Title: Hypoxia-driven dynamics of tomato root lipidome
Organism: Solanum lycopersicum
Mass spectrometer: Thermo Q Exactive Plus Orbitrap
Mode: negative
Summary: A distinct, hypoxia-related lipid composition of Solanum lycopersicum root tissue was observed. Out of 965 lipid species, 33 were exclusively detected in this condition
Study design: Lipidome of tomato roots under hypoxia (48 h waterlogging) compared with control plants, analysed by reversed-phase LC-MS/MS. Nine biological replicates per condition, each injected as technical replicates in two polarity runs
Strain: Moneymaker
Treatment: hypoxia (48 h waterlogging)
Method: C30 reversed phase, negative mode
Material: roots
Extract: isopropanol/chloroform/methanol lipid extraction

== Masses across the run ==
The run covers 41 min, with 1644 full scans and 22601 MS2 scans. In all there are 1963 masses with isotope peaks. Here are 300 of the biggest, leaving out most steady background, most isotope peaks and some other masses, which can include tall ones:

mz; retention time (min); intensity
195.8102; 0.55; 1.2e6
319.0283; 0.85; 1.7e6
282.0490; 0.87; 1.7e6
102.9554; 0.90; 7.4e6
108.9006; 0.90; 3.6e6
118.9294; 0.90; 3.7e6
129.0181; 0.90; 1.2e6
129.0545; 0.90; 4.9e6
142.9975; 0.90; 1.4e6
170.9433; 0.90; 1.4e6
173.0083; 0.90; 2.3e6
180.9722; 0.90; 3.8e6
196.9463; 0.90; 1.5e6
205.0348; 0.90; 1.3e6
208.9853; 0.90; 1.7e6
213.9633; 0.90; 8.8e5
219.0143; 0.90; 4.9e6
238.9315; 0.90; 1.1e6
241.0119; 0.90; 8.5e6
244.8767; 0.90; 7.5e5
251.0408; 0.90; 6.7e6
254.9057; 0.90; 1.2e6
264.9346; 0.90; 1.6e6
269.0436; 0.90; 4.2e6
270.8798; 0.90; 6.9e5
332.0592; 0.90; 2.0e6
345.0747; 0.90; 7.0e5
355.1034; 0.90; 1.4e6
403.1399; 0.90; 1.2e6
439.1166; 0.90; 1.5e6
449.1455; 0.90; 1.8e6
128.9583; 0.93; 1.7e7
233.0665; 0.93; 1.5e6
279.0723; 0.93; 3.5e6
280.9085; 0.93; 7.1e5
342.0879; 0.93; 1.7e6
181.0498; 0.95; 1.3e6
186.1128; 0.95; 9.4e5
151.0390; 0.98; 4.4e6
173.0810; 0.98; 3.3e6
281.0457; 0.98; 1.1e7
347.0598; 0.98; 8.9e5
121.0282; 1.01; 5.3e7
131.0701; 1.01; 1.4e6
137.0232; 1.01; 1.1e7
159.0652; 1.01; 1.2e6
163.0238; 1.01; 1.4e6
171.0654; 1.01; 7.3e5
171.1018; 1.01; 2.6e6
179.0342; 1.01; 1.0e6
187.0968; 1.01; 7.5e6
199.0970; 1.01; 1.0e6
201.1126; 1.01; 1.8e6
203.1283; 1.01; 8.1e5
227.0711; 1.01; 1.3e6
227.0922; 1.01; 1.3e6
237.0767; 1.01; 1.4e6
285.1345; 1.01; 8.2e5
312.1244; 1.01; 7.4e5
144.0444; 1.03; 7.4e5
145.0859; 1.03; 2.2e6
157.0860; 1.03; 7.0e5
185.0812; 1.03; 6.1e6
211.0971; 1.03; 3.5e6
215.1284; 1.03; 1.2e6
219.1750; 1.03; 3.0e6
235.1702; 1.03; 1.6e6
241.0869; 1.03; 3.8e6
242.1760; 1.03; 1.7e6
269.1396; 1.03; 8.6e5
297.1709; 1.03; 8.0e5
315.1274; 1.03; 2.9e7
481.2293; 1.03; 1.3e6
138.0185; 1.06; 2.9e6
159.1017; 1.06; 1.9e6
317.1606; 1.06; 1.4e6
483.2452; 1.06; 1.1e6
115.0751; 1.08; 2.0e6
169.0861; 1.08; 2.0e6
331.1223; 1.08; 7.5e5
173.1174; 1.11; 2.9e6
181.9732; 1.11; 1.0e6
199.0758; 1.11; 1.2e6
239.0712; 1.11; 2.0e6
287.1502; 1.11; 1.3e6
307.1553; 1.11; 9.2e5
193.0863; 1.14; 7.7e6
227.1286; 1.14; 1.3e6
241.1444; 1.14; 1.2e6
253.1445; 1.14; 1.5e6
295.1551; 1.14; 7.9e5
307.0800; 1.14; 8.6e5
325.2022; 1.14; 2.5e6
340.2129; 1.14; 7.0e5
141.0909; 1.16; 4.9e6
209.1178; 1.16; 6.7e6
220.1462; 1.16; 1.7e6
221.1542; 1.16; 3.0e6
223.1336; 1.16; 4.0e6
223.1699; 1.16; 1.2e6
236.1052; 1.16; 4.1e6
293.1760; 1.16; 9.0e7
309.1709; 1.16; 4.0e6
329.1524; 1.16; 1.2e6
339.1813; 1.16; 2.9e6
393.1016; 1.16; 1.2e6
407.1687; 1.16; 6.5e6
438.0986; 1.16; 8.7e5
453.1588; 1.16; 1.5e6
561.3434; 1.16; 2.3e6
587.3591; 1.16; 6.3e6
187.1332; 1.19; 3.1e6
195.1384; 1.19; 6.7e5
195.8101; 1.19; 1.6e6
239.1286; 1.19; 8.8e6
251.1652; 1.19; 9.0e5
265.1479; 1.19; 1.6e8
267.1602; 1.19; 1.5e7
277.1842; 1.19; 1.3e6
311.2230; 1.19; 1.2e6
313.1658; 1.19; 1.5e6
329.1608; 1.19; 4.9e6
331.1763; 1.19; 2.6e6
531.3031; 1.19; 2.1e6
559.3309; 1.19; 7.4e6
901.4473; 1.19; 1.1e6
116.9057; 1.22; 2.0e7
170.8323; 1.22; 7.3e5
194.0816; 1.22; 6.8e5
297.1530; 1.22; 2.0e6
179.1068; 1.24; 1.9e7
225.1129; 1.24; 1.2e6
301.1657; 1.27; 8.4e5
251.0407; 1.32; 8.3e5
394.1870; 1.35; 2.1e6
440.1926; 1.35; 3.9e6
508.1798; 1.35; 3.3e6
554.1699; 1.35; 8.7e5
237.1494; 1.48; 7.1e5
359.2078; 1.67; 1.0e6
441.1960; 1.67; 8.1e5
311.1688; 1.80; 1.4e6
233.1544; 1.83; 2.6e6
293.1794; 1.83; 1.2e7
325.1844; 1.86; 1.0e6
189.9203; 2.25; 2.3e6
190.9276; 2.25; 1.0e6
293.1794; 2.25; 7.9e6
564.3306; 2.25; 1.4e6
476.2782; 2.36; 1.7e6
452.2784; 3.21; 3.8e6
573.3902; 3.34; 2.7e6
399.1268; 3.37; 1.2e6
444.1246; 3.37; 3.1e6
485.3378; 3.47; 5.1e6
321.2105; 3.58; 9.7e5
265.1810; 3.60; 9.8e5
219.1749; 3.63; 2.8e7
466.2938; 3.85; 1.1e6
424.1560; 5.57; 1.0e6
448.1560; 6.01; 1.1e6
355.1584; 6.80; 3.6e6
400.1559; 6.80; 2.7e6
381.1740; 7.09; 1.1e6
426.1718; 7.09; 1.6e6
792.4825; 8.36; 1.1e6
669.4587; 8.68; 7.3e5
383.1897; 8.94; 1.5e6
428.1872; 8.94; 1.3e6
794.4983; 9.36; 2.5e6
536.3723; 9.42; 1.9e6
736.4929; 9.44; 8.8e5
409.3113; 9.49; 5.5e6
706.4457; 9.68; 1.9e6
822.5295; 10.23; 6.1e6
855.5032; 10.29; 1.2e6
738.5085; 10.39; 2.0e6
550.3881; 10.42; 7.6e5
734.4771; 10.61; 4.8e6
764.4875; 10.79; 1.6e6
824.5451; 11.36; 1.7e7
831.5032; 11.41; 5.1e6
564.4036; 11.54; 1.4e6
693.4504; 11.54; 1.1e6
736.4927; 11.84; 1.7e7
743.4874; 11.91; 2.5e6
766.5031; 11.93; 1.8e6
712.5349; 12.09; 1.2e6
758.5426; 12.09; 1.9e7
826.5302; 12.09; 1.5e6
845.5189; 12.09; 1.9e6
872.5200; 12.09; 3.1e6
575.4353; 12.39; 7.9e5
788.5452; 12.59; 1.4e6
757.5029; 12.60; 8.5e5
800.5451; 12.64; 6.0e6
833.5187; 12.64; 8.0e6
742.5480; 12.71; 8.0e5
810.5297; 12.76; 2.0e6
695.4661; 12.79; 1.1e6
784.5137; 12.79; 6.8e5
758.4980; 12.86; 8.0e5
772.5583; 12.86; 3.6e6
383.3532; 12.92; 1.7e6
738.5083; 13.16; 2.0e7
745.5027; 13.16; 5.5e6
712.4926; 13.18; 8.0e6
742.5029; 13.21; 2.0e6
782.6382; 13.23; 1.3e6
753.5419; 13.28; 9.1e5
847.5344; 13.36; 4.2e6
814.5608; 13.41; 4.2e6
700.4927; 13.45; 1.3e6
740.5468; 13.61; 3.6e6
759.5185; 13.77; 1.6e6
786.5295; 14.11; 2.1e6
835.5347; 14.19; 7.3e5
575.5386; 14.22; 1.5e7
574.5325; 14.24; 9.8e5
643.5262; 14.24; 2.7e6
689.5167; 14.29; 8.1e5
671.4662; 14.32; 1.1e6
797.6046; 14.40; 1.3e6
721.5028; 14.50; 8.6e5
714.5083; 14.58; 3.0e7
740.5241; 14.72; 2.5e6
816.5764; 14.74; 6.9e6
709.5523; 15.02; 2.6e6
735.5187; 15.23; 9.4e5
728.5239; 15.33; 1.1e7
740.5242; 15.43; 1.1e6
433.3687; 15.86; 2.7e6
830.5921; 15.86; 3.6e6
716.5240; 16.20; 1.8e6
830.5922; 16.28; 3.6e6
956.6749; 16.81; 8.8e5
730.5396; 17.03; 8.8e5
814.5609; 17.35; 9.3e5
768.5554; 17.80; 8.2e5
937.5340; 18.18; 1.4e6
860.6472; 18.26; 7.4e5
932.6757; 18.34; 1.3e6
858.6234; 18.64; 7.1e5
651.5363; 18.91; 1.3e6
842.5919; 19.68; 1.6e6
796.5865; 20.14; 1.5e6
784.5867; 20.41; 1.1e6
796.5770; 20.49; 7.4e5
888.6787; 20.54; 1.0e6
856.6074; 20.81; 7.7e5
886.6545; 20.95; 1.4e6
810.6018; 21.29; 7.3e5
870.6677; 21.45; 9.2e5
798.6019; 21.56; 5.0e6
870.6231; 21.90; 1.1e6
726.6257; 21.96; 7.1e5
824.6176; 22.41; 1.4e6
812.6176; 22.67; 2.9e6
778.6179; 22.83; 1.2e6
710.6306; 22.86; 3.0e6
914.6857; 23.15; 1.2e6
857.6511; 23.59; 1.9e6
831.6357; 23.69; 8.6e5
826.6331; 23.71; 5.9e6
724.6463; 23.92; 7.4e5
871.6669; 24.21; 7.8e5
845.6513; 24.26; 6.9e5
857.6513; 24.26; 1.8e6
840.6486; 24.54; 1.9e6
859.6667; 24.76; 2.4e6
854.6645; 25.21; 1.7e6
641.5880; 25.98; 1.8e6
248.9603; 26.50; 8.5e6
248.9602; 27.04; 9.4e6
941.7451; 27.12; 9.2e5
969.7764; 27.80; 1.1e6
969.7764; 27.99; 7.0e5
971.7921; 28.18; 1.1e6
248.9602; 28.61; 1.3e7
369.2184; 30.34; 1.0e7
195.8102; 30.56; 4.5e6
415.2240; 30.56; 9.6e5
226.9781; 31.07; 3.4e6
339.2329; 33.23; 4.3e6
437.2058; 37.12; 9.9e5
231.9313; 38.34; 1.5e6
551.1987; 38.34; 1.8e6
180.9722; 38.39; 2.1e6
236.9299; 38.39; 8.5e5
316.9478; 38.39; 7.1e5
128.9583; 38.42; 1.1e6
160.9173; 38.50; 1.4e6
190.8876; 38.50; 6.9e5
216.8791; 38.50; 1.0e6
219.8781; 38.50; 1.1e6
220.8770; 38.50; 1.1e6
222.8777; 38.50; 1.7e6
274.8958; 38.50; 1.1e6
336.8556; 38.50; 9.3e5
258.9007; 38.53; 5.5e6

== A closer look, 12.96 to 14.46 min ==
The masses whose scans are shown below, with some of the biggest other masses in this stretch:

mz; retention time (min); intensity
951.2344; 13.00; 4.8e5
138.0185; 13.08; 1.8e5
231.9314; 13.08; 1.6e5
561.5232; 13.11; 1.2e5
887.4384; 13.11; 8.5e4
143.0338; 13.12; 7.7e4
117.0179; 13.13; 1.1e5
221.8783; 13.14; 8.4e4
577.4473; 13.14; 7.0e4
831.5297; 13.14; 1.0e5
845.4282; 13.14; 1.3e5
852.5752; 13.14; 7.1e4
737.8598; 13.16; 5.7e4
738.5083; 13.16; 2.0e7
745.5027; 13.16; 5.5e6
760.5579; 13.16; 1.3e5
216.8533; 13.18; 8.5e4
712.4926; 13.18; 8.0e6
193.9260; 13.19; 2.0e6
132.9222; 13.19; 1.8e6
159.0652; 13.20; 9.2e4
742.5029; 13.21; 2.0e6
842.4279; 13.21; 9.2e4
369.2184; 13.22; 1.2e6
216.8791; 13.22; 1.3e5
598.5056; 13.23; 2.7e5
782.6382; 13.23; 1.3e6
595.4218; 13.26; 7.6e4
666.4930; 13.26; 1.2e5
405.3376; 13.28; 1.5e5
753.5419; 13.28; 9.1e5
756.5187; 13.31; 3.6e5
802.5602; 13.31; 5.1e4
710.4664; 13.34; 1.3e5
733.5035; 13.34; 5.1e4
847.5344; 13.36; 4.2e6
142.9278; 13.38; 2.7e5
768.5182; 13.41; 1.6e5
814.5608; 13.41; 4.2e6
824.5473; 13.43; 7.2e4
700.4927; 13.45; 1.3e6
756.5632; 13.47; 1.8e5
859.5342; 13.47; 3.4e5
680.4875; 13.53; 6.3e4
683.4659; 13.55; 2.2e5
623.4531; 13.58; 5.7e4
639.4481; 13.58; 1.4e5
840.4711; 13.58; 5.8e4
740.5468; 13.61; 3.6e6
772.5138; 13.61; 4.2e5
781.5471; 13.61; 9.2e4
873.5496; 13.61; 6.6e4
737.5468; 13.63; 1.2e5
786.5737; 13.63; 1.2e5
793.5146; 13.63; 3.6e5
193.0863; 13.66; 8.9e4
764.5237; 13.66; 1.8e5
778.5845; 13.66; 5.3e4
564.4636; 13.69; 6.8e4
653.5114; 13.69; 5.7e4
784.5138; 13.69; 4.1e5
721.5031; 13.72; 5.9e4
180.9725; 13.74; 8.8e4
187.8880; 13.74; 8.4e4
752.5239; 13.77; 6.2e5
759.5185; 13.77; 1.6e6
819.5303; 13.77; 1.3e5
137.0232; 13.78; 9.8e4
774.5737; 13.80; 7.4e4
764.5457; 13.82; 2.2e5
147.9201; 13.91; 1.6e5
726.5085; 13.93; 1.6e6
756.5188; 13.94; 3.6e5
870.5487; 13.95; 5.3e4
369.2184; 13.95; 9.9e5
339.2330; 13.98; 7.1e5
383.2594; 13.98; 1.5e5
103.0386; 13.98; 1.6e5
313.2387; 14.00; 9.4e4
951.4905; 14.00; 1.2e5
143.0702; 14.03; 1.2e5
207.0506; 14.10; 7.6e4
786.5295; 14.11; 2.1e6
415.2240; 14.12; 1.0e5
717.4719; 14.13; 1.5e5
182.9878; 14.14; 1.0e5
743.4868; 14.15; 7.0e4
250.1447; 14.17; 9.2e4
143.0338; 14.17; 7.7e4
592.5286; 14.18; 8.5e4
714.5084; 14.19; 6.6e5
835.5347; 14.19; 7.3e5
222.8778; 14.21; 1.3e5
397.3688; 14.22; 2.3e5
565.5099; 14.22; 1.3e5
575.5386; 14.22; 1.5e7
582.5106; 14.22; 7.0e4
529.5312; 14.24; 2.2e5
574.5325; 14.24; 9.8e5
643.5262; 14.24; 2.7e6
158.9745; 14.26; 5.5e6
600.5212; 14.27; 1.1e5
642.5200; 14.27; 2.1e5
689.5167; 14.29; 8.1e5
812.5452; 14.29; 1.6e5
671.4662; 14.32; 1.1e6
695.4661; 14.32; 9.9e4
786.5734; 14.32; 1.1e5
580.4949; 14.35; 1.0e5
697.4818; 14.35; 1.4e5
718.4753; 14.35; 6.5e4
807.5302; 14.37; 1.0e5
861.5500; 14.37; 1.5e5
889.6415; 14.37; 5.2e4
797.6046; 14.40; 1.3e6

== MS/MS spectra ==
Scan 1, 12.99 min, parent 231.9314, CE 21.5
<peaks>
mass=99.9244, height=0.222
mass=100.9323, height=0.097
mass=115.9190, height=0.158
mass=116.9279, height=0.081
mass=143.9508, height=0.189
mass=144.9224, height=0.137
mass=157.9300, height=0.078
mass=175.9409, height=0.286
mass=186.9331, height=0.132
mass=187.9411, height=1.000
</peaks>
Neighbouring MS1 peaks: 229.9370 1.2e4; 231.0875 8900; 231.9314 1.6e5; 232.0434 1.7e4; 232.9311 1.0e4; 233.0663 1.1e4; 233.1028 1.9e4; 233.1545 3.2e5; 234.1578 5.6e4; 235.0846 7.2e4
Reads as inorganic or metal-containing ion.

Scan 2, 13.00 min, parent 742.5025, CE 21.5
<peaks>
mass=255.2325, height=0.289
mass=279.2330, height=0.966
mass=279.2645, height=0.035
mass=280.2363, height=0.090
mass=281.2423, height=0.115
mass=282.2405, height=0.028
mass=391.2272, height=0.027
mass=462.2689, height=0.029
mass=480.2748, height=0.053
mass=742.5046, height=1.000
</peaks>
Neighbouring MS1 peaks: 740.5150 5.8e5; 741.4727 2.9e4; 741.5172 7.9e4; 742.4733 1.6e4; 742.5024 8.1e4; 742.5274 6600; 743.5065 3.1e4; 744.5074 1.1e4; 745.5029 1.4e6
C40H73NO9P-; most likely C40H74NO9P as [M-H]-. No structure assigned. Class: Glycerophospholipids.
Possible structures for C40H74NO9P [M-H]- (probability): CCCCCC=CCC=CCCCCCCCC(=O)OC(COC(=O)CCCCCCCCCCCCCCC)COP(=O)(O)OCCNC=O (in silico), p=0.16; something else, p=0.84
Annotated peaks: m/z 255.2325 C16H31O2-; m/z 279.2330 C18H31O2-; m/z 742.5046 precursor

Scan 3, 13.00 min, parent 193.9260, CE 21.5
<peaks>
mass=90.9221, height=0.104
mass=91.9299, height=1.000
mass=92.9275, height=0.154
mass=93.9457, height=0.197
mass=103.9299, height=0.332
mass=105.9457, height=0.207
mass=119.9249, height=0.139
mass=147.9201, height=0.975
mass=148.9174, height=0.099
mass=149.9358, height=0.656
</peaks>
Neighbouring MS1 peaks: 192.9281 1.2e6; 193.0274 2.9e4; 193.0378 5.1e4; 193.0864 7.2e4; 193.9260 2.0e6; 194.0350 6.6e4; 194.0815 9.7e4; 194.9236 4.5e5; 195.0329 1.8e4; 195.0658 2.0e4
Reads as inorganic or metal-containing ion.

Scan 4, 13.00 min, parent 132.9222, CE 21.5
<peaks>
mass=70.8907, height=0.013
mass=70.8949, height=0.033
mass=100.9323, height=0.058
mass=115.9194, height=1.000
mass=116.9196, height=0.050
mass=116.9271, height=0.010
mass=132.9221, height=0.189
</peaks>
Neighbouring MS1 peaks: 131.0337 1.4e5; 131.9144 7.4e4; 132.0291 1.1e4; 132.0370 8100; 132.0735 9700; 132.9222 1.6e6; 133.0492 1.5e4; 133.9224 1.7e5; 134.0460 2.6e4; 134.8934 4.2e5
Reads as inorganic or metal-containing ion. This scan alone may not settle the call.

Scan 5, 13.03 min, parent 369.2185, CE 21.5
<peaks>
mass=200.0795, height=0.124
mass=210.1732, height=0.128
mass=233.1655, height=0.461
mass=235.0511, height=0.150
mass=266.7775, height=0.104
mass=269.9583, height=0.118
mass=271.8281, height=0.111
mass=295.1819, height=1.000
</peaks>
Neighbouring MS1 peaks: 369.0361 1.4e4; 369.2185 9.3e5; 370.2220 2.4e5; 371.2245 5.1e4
Ion formula probably C22H29N2O3-. This scan alone may not settle the call.
Annotated peaks: m/z 233.1655 C14H21N2O-; m/z 295.1819 C19H23N2O- (C3H6O2 lost)

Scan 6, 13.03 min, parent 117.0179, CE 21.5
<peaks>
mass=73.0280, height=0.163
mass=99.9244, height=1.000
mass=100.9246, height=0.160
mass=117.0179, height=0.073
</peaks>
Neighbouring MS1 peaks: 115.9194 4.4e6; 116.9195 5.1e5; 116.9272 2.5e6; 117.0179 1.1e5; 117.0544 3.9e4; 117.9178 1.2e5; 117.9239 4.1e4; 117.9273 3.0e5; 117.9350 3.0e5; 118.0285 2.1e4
Reads as inorganic or metal-containing ion. The spectrum may be mixed.

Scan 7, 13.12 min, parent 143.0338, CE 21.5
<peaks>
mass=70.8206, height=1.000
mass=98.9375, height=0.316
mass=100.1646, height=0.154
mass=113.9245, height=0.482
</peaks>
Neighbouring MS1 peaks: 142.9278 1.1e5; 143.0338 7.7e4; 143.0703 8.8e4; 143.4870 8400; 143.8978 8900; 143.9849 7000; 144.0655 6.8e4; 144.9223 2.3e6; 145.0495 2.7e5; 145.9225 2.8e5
Reads as inorganic or metal-containing ion. The spectrum may be mixed.

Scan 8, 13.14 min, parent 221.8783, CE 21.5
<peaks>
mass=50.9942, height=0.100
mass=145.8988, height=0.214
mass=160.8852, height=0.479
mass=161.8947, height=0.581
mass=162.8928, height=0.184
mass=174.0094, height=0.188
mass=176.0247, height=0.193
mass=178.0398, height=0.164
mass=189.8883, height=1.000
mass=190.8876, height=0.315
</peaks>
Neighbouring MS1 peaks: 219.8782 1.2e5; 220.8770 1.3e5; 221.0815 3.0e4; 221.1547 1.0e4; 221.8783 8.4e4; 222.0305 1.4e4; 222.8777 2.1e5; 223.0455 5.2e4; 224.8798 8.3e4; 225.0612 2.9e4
Reads as inorganic or metal-containing ion.

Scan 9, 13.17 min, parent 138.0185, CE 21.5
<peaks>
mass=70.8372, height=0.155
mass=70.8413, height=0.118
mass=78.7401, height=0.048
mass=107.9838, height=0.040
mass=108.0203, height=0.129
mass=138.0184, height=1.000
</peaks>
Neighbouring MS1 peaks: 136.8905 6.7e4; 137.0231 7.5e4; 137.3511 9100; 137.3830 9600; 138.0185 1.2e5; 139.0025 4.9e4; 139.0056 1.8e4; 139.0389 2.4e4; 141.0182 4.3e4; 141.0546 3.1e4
Reads as inorganic or metal-containing ion. This scan alone may not settle the call.

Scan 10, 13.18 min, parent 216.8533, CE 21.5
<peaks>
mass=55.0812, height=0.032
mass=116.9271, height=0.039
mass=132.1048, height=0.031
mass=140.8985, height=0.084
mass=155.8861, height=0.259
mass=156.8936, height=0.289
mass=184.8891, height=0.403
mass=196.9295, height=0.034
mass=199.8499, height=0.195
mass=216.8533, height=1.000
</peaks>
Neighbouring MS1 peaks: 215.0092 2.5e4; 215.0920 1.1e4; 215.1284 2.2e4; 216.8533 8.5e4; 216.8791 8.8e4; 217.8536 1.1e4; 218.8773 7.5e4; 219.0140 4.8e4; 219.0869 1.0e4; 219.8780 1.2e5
Reads as inorganic or metal-containing ion. The spectrum may be mixed.

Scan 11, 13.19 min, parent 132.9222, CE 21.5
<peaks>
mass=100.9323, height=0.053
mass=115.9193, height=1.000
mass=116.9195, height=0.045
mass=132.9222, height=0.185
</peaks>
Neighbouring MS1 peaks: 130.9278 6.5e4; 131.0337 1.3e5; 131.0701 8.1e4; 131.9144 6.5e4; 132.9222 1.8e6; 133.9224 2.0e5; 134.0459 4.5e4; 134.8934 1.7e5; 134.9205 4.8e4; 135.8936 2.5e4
Reads as inorganic or metal-containing ion. This scan alone may not settle the call.

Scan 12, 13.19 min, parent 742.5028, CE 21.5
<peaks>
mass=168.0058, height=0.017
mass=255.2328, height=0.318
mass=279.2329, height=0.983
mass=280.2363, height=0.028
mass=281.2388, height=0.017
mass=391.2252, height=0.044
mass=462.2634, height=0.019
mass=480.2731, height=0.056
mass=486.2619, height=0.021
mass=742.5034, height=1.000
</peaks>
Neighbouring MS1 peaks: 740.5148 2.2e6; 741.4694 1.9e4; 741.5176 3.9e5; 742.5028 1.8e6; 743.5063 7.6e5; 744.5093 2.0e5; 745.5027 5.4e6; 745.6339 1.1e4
C40H73NO9P-; most likely C40H74NO9P as [M-H]-. No structure assigned. Class: Glycerophospholipids.
Possible structures for C40H74NO9P [M-H]- (probability): CCCCCC=CCC=CCCCCCCCC(=O)OC(COC(=O)CCCCCCCCCCCCCCC)COP(=O)(O)OCCNC=O (in silico), p=0.16; something else, p=0.84
Annotated peaks: m/z 255.2328 C16H31O2-; m/z 279.2329 C18H31O2-; m/z 391.2252 C19H36O6P-; m/z 480.2731 C22H43NO8P-; m/z 742.5034 precursor

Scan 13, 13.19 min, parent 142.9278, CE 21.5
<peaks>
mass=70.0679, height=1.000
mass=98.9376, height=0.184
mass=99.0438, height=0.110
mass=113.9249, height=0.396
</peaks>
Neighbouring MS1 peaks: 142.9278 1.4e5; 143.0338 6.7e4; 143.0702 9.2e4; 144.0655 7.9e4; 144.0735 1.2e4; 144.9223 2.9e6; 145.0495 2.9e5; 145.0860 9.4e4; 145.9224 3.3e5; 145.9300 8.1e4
Reads as inorganic or metal-containing ion. This scan alone may not settle the call. The spectrum may be mixed.

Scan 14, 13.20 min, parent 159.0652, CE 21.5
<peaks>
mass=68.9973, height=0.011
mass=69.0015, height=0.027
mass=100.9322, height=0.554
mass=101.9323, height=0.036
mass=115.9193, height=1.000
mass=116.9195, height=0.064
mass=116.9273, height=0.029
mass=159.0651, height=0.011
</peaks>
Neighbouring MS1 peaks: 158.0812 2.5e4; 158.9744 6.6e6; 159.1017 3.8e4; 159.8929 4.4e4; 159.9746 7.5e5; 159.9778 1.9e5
Reads as inorganic or metal-containing ion. The spectrum may be mixed.

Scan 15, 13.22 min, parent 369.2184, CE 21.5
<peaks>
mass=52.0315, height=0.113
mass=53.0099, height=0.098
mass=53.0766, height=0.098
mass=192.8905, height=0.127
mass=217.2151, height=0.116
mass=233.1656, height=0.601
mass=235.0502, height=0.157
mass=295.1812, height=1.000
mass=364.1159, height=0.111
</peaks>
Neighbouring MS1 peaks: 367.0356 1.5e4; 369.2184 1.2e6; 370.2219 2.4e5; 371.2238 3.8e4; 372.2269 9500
Ion formula probably C22H29N2O3-. This scan alone may not settle the call.
Annotated peaks: m/z 233.1656 C14H21N2O-; m/z 295.1812 C19H23N2O- (C3H6O2 lost)

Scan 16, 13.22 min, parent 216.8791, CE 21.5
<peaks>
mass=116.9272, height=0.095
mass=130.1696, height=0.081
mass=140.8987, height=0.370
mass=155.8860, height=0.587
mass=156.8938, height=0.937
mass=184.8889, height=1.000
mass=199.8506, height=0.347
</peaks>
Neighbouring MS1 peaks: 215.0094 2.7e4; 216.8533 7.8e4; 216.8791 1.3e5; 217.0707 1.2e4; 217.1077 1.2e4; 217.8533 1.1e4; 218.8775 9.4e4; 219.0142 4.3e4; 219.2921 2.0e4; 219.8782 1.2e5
Reads as inorganic or metal-containing ion.

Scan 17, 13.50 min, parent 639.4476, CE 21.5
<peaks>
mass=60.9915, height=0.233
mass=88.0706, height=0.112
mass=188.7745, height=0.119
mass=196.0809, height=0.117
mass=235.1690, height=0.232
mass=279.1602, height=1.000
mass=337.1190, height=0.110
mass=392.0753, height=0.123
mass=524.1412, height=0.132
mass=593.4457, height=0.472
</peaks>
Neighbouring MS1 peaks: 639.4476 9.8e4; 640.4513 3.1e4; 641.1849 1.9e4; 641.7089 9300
Ion formula probably C36H63O9-. This scan alone may not settle the call.

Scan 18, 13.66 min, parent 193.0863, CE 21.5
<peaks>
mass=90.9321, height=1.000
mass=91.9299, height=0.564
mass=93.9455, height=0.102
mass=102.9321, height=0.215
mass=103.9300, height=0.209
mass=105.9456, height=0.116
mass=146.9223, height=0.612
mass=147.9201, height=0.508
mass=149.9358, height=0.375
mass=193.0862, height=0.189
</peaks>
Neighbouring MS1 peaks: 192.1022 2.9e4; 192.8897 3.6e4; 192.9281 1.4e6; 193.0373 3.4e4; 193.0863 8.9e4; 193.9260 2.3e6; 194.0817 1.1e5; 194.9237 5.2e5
Reads as inorganic or metal-containing ion. The spectrum may be mixed.

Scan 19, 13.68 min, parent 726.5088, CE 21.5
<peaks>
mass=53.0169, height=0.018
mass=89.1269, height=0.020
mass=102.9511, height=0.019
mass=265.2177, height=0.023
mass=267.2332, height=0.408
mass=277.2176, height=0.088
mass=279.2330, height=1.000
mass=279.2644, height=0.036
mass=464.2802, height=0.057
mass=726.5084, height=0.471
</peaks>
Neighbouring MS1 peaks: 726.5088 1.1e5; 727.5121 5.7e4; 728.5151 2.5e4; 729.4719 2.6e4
C40H73NO8P-; most likely C40H74NO8P as [M-H]-. No structure assigned. Class: Glycerophospholipids.
Annotated peaks: m/z 267.2332 C17H31O2-; m/z 277.2176 C18H29O2-; m/z 279.2330 C18H31O2-; m/z 726.5084 precursor

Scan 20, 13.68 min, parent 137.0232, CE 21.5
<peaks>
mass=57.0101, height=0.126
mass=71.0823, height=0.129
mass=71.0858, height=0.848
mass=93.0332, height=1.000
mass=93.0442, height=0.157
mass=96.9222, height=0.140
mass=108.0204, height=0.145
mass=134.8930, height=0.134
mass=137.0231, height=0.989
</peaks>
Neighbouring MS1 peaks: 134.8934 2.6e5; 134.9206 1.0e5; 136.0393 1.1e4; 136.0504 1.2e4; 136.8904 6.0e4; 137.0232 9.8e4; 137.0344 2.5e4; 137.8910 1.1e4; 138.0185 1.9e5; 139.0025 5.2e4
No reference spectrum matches. Formula: undetermined. Mass differences fit CO2 to 93.0332.

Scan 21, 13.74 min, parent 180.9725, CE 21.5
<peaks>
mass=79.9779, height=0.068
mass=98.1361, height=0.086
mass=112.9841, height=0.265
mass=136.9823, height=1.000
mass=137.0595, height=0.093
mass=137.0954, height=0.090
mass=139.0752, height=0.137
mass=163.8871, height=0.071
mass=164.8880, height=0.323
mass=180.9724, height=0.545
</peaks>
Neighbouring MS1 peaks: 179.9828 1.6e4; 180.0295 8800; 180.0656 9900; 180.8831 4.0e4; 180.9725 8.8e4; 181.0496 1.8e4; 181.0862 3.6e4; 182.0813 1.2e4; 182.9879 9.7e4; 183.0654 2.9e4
Reads as inorganic or metal-containing ion. The spectrum may be mixed.

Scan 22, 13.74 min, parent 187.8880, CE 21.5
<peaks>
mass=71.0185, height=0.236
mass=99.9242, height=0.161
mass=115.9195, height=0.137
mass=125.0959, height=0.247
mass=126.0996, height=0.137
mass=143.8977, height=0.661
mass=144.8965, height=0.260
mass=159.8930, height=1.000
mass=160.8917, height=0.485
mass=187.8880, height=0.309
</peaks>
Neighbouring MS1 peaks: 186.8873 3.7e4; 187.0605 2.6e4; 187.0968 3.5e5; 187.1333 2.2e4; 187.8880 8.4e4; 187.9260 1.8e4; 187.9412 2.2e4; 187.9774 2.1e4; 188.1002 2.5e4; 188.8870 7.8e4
Reads as inorganic or metal-containing ion. The spectrum may be mixed.

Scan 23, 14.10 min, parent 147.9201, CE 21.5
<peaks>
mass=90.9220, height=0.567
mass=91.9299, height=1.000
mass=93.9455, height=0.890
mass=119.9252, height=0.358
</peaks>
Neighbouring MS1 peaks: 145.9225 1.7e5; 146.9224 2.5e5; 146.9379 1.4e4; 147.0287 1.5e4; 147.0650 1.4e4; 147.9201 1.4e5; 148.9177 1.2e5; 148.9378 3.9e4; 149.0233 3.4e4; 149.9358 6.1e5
Reads as inorganic or metal-containing ion.

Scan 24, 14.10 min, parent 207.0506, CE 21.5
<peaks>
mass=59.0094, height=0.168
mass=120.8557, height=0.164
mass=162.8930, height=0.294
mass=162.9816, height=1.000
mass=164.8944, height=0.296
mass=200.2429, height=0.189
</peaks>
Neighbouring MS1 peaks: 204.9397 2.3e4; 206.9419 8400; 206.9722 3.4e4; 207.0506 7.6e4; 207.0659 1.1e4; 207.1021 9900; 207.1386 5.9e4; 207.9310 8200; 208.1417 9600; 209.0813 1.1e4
Reads as inorganic or metal-containing ion. The spectrum may be mixed.

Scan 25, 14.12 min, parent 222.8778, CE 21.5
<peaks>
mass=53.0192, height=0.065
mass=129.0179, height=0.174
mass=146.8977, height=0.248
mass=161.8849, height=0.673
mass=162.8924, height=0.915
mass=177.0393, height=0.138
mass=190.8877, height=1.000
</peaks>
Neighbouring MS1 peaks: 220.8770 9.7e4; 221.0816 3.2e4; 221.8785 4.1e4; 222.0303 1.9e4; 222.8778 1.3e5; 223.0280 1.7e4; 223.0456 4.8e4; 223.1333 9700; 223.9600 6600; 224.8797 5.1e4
Reads as inorganic or metal-containing ion.

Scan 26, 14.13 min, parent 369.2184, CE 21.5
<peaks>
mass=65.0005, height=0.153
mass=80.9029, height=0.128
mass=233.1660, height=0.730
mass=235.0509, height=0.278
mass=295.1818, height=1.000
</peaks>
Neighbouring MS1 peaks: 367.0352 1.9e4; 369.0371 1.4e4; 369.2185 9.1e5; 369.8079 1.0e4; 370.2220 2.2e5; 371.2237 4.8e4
Ion formula probably C22H29N2O3-.
Annotated peaks: m/z 233.1660 C14H21N2O-; m/z 295.1818 C19H23N2O- (C3H6O2 lost)

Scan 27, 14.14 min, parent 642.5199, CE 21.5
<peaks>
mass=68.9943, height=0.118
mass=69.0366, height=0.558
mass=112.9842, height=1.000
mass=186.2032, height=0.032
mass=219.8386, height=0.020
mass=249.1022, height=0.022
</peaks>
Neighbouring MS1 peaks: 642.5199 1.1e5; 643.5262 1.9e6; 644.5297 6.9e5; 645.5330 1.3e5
Reads as inorganic or metal-containing ion. This scan alone may not settle the call.

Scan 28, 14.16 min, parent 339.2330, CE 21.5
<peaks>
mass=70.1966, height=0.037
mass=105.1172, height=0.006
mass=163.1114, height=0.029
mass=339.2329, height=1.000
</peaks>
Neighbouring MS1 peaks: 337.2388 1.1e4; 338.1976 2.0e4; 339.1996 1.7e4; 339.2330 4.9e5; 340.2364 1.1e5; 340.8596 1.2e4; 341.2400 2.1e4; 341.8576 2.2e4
The ion is C23H31O2-. This scan alone may not settle the call.

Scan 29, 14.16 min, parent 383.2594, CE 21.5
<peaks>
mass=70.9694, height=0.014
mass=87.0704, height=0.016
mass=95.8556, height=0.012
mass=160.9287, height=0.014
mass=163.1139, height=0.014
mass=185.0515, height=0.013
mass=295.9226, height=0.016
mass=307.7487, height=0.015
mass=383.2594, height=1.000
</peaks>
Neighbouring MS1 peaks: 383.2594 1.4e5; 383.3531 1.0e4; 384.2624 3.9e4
The ion is C25H35O3-. This scan alone may not settle the call.

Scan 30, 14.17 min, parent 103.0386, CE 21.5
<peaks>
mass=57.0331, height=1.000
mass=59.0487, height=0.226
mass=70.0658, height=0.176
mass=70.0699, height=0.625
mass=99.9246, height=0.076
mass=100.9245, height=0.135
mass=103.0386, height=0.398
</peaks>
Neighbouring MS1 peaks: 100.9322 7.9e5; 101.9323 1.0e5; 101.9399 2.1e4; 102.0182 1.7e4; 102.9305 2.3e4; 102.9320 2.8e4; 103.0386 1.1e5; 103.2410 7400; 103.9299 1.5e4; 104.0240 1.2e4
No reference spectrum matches. Formula: undetermined. Mass differences fit CO2 to 59.0487, CH2O2 to 57.0331.

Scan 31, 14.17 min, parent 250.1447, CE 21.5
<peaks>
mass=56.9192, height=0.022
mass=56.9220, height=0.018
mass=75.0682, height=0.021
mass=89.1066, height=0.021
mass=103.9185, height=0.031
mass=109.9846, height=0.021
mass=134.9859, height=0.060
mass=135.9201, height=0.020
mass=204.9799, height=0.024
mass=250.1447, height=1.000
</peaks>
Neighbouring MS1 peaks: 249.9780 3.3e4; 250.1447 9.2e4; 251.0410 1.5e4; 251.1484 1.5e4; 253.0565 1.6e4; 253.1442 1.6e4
Reads as inorganic or metal-containing ion. This scan alone may not settle the call.

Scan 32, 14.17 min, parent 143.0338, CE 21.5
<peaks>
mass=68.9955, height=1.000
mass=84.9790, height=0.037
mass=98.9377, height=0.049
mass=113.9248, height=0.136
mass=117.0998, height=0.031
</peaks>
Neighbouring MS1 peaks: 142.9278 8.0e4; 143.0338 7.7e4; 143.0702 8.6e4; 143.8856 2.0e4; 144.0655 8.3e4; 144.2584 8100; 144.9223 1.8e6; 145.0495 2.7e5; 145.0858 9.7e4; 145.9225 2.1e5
Reads as inorganic or metal-containing ion. This scan alone may not settle the call. The spectrum may be mixed.

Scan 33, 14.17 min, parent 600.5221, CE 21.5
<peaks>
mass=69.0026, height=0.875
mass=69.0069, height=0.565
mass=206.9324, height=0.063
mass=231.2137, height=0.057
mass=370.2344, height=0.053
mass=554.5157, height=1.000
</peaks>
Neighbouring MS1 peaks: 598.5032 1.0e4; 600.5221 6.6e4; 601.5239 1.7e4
The ion is C35H70NO6-. This scan alone may not settle the call. Much of the strong signal is not assigned to this ion.

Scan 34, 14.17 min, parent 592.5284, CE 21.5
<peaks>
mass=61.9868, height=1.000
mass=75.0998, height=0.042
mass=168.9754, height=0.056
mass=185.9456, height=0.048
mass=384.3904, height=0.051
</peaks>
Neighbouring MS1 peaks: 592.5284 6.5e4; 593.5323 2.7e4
Reads as inorganic or metal-containing ion.

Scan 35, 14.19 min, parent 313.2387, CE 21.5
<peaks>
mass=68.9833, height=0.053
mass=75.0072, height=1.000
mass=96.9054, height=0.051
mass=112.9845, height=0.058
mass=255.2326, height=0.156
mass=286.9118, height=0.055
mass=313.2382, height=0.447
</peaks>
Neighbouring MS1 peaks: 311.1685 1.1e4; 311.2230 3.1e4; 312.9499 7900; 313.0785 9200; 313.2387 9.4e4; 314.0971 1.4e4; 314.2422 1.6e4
C18H33O4-; most likely C18H34O4 as [M-H]-. No structure assigned. Much of the strong signal is not assigned to this ion.

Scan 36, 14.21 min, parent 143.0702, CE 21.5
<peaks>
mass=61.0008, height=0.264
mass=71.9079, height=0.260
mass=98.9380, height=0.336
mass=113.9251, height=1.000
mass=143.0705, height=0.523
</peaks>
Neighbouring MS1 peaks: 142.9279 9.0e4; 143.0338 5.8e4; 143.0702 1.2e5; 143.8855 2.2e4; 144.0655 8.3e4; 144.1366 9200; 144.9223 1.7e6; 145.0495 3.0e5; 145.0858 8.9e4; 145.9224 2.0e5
Reads as inorganic or metal-containing ion. This scan alone may not settle the call. The spectrum may be mixed.

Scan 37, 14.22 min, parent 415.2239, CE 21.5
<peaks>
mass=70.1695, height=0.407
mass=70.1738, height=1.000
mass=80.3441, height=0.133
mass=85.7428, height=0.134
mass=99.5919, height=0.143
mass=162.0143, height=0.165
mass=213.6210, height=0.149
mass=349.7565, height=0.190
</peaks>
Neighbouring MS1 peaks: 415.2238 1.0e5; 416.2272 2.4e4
Ion formula probably C23H31N2O5-. Another ion of the same compound would help confirm this. Much of the strong signal is not assigned to this ion.

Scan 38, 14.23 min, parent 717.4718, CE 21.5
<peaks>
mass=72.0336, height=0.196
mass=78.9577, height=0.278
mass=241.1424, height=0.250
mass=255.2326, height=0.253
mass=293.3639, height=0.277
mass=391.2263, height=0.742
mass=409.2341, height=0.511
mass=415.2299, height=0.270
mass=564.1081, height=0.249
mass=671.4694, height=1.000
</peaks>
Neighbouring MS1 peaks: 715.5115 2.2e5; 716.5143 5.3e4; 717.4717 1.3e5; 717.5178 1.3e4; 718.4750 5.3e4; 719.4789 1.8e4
Ion formula probably C38H70O10P-. This scan alone may not settle the call.

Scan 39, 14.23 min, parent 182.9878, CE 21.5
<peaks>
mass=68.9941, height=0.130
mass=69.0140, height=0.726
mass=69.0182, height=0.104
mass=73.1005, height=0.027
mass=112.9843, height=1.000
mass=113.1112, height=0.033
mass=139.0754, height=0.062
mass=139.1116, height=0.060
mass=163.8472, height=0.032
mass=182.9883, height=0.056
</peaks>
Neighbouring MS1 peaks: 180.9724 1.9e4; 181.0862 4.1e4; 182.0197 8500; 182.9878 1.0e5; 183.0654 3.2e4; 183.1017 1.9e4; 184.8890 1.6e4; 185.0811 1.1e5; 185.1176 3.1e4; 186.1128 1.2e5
Reads as inorganic or metal-containing ion. This scan alone may not settle the call.

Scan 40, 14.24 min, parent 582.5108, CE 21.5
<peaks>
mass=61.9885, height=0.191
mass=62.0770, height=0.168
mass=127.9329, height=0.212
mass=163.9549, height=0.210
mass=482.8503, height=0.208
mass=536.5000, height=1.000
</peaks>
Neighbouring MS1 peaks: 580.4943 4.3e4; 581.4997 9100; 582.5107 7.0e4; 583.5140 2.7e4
The ion is C35H68NO5-.

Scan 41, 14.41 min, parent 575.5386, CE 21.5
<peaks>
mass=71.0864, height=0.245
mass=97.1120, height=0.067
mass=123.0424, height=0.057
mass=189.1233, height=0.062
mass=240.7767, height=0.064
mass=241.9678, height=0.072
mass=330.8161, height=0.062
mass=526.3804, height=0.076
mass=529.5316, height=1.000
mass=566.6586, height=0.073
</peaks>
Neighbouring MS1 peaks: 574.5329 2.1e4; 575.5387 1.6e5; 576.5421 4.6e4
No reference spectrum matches. Formula candidates: C33H71N2O5- 0.21.

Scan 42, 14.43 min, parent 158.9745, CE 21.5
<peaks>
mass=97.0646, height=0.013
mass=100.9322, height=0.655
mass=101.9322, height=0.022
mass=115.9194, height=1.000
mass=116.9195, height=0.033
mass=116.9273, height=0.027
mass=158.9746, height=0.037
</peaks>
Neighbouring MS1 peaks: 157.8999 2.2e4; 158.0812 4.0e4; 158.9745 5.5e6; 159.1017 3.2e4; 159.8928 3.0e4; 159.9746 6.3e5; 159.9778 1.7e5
Reads as inorganic or metal-containing ion.

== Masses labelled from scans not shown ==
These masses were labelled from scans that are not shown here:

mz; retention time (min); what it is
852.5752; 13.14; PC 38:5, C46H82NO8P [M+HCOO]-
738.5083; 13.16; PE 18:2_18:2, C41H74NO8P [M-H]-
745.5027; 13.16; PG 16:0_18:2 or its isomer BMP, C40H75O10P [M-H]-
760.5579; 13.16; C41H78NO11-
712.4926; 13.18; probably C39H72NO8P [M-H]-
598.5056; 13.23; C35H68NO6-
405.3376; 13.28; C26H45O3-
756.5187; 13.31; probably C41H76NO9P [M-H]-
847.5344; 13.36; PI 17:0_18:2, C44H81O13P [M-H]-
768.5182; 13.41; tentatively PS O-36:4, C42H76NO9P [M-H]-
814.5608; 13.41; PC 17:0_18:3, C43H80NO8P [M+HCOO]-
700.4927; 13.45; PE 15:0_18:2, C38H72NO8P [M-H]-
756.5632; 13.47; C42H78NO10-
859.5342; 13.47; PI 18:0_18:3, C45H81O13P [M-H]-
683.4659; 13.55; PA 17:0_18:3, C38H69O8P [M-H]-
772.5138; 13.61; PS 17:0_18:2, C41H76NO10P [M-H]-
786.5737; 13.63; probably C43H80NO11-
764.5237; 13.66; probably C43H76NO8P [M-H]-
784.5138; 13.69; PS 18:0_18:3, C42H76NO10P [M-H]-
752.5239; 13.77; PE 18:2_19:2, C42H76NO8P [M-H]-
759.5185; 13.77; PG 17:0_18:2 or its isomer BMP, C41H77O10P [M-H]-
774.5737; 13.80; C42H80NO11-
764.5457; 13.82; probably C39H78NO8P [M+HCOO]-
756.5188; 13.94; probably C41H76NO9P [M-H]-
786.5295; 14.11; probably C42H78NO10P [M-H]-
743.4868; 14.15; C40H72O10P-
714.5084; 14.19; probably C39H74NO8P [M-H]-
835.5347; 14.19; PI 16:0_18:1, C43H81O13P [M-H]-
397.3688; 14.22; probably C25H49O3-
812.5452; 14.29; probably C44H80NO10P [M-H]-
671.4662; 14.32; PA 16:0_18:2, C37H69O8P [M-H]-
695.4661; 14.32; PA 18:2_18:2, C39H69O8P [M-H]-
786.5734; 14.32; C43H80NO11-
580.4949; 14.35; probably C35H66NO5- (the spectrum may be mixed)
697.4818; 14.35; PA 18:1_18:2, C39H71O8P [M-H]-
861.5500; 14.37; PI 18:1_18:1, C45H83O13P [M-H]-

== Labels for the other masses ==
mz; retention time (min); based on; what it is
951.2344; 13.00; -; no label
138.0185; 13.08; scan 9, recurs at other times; probably an inorganic or metal-containing ion (perhaps background, or a peak's tail)
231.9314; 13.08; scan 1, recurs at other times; probably an inorganic or metal-containing ion (perhaps background, or a peak's tail)
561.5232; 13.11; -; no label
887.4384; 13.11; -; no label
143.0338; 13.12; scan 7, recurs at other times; probably an inorganic or metal-containing ion (perhaps background, or a peak's tail)
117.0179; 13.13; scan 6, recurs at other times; probably an inorganic or metal-containing ion (perhaps background, or a peak's tail)
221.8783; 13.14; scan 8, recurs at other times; probably an inorganic or metal-containing ion (perhaps background, or a peak's tail)
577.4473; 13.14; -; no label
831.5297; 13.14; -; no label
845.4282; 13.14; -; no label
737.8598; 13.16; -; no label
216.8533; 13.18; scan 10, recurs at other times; probably an inorganic or metal-containing ion (perhaps background, or a peak's tail)
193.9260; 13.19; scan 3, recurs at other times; probably an inorganic or metal-containing ion (perhaps background, or a peak's tail)
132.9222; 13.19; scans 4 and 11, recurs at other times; probably an inorganic or metal-containing ion (perhaps background, or a peak's tail)
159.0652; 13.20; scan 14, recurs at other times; probably an inorganic or metal-containing ion (perhaps background, or a peak's tail)
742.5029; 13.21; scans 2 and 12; probably C40H74NO9P [M-H]-
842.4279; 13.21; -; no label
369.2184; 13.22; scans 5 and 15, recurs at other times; tentatively C22H29N2O3- (perhaps background, or a peak's tail)
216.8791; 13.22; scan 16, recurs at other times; probably an inorganic or metal-containing ion (perhaps background, or a peak's tail)
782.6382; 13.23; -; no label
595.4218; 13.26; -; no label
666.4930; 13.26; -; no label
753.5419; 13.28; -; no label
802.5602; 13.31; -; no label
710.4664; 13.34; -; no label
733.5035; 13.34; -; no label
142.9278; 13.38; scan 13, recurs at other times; probably an inorganic or metal-containing ion (perhaps background, or a peak's tail)
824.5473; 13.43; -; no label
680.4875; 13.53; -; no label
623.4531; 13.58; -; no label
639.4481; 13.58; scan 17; tentatively C36H63O9-
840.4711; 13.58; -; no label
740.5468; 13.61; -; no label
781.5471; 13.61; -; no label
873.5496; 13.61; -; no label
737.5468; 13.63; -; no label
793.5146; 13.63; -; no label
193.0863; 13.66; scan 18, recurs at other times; probably an inorganic or metal-containing ion (perhaps background, or a peak's tail)
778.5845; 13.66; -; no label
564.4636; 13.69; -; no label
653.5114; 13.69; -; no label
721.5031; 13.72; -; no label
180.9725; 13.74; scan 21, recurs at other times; probably an inorganic or metal-containing ion (perhaps background, or a peak's tail)
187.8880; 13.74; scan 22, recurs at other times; probably an inorganic or metal-containing ion (perhaps background, or a peak's tail)
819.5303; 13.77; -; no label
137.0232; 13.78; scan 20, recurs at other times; no label (perhaps background, or a peak's tail)
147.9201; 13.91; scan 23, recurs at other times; probably an inorganic or metal-containing ion (perhaps background, or a peak's tail)
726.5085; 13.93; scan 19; probably C40H74NO8P [M-H]-
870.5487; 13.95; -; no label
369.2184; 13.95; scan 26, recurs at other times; tentatively C22H29N2O3- (perhaps background, or a peak's tail)
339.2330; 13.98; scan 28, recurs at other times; probably C23H31O2- (perhaps background, or a peak's tail)
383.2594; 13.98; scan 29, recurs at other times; probably C25H35O3- (perhaps background, or a peak's tail)
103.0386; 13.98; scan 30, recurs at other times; no label (perhaps background, or a peak's tail)
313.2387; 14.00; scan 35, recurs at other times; probably C18H34O4 [M-H]- (the spectrum may be mixed) (perhaps background, or a peak's tail)
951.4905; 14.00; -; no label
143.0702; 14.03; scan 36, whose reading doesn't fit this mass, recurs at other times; no label (perhaps background, or a peak's tail)
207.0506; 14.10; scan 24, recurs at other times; probably an inorganic or metal-containing ion (perhaps background, or a peak's tail)
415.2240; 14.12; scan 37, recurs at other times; tentatively C23H31N2O5- (the spectrum may be mixed) (perhaps background, or a peak's tail)
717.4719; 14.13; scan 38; tentatively C38H70O10P-
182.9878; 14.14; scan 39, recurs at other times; probably an inorganic or metal-containing ion (perhaps background, or a peak's tail)
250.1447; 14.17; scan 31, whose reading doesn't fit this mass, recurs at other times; no label (perhaps background, or a peak's tail)
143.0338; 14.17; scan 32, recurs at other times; probably an inorganic or metal-containing ion (perhaps background, or a peak's tail)
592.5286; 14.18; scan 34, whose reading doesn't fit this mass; no label
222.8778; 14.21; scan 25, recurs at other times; probably an inorganic or metal-containing ion (perhaps background, or a peak's tail)
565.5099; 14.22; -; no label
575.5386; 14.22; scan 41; no label
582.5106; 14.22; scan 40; probably C35H68NO5-
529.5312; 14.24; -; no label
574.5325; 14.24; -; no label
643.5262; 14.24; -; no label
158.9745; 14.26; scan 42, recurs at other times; probably an inorganic or metal-containing ion (perhaps background, or a peak's tail)
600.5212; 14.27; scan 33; probably C35H70NO6- (the spectrum may be mixed)
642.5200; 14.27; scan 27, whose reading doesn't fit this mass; no label
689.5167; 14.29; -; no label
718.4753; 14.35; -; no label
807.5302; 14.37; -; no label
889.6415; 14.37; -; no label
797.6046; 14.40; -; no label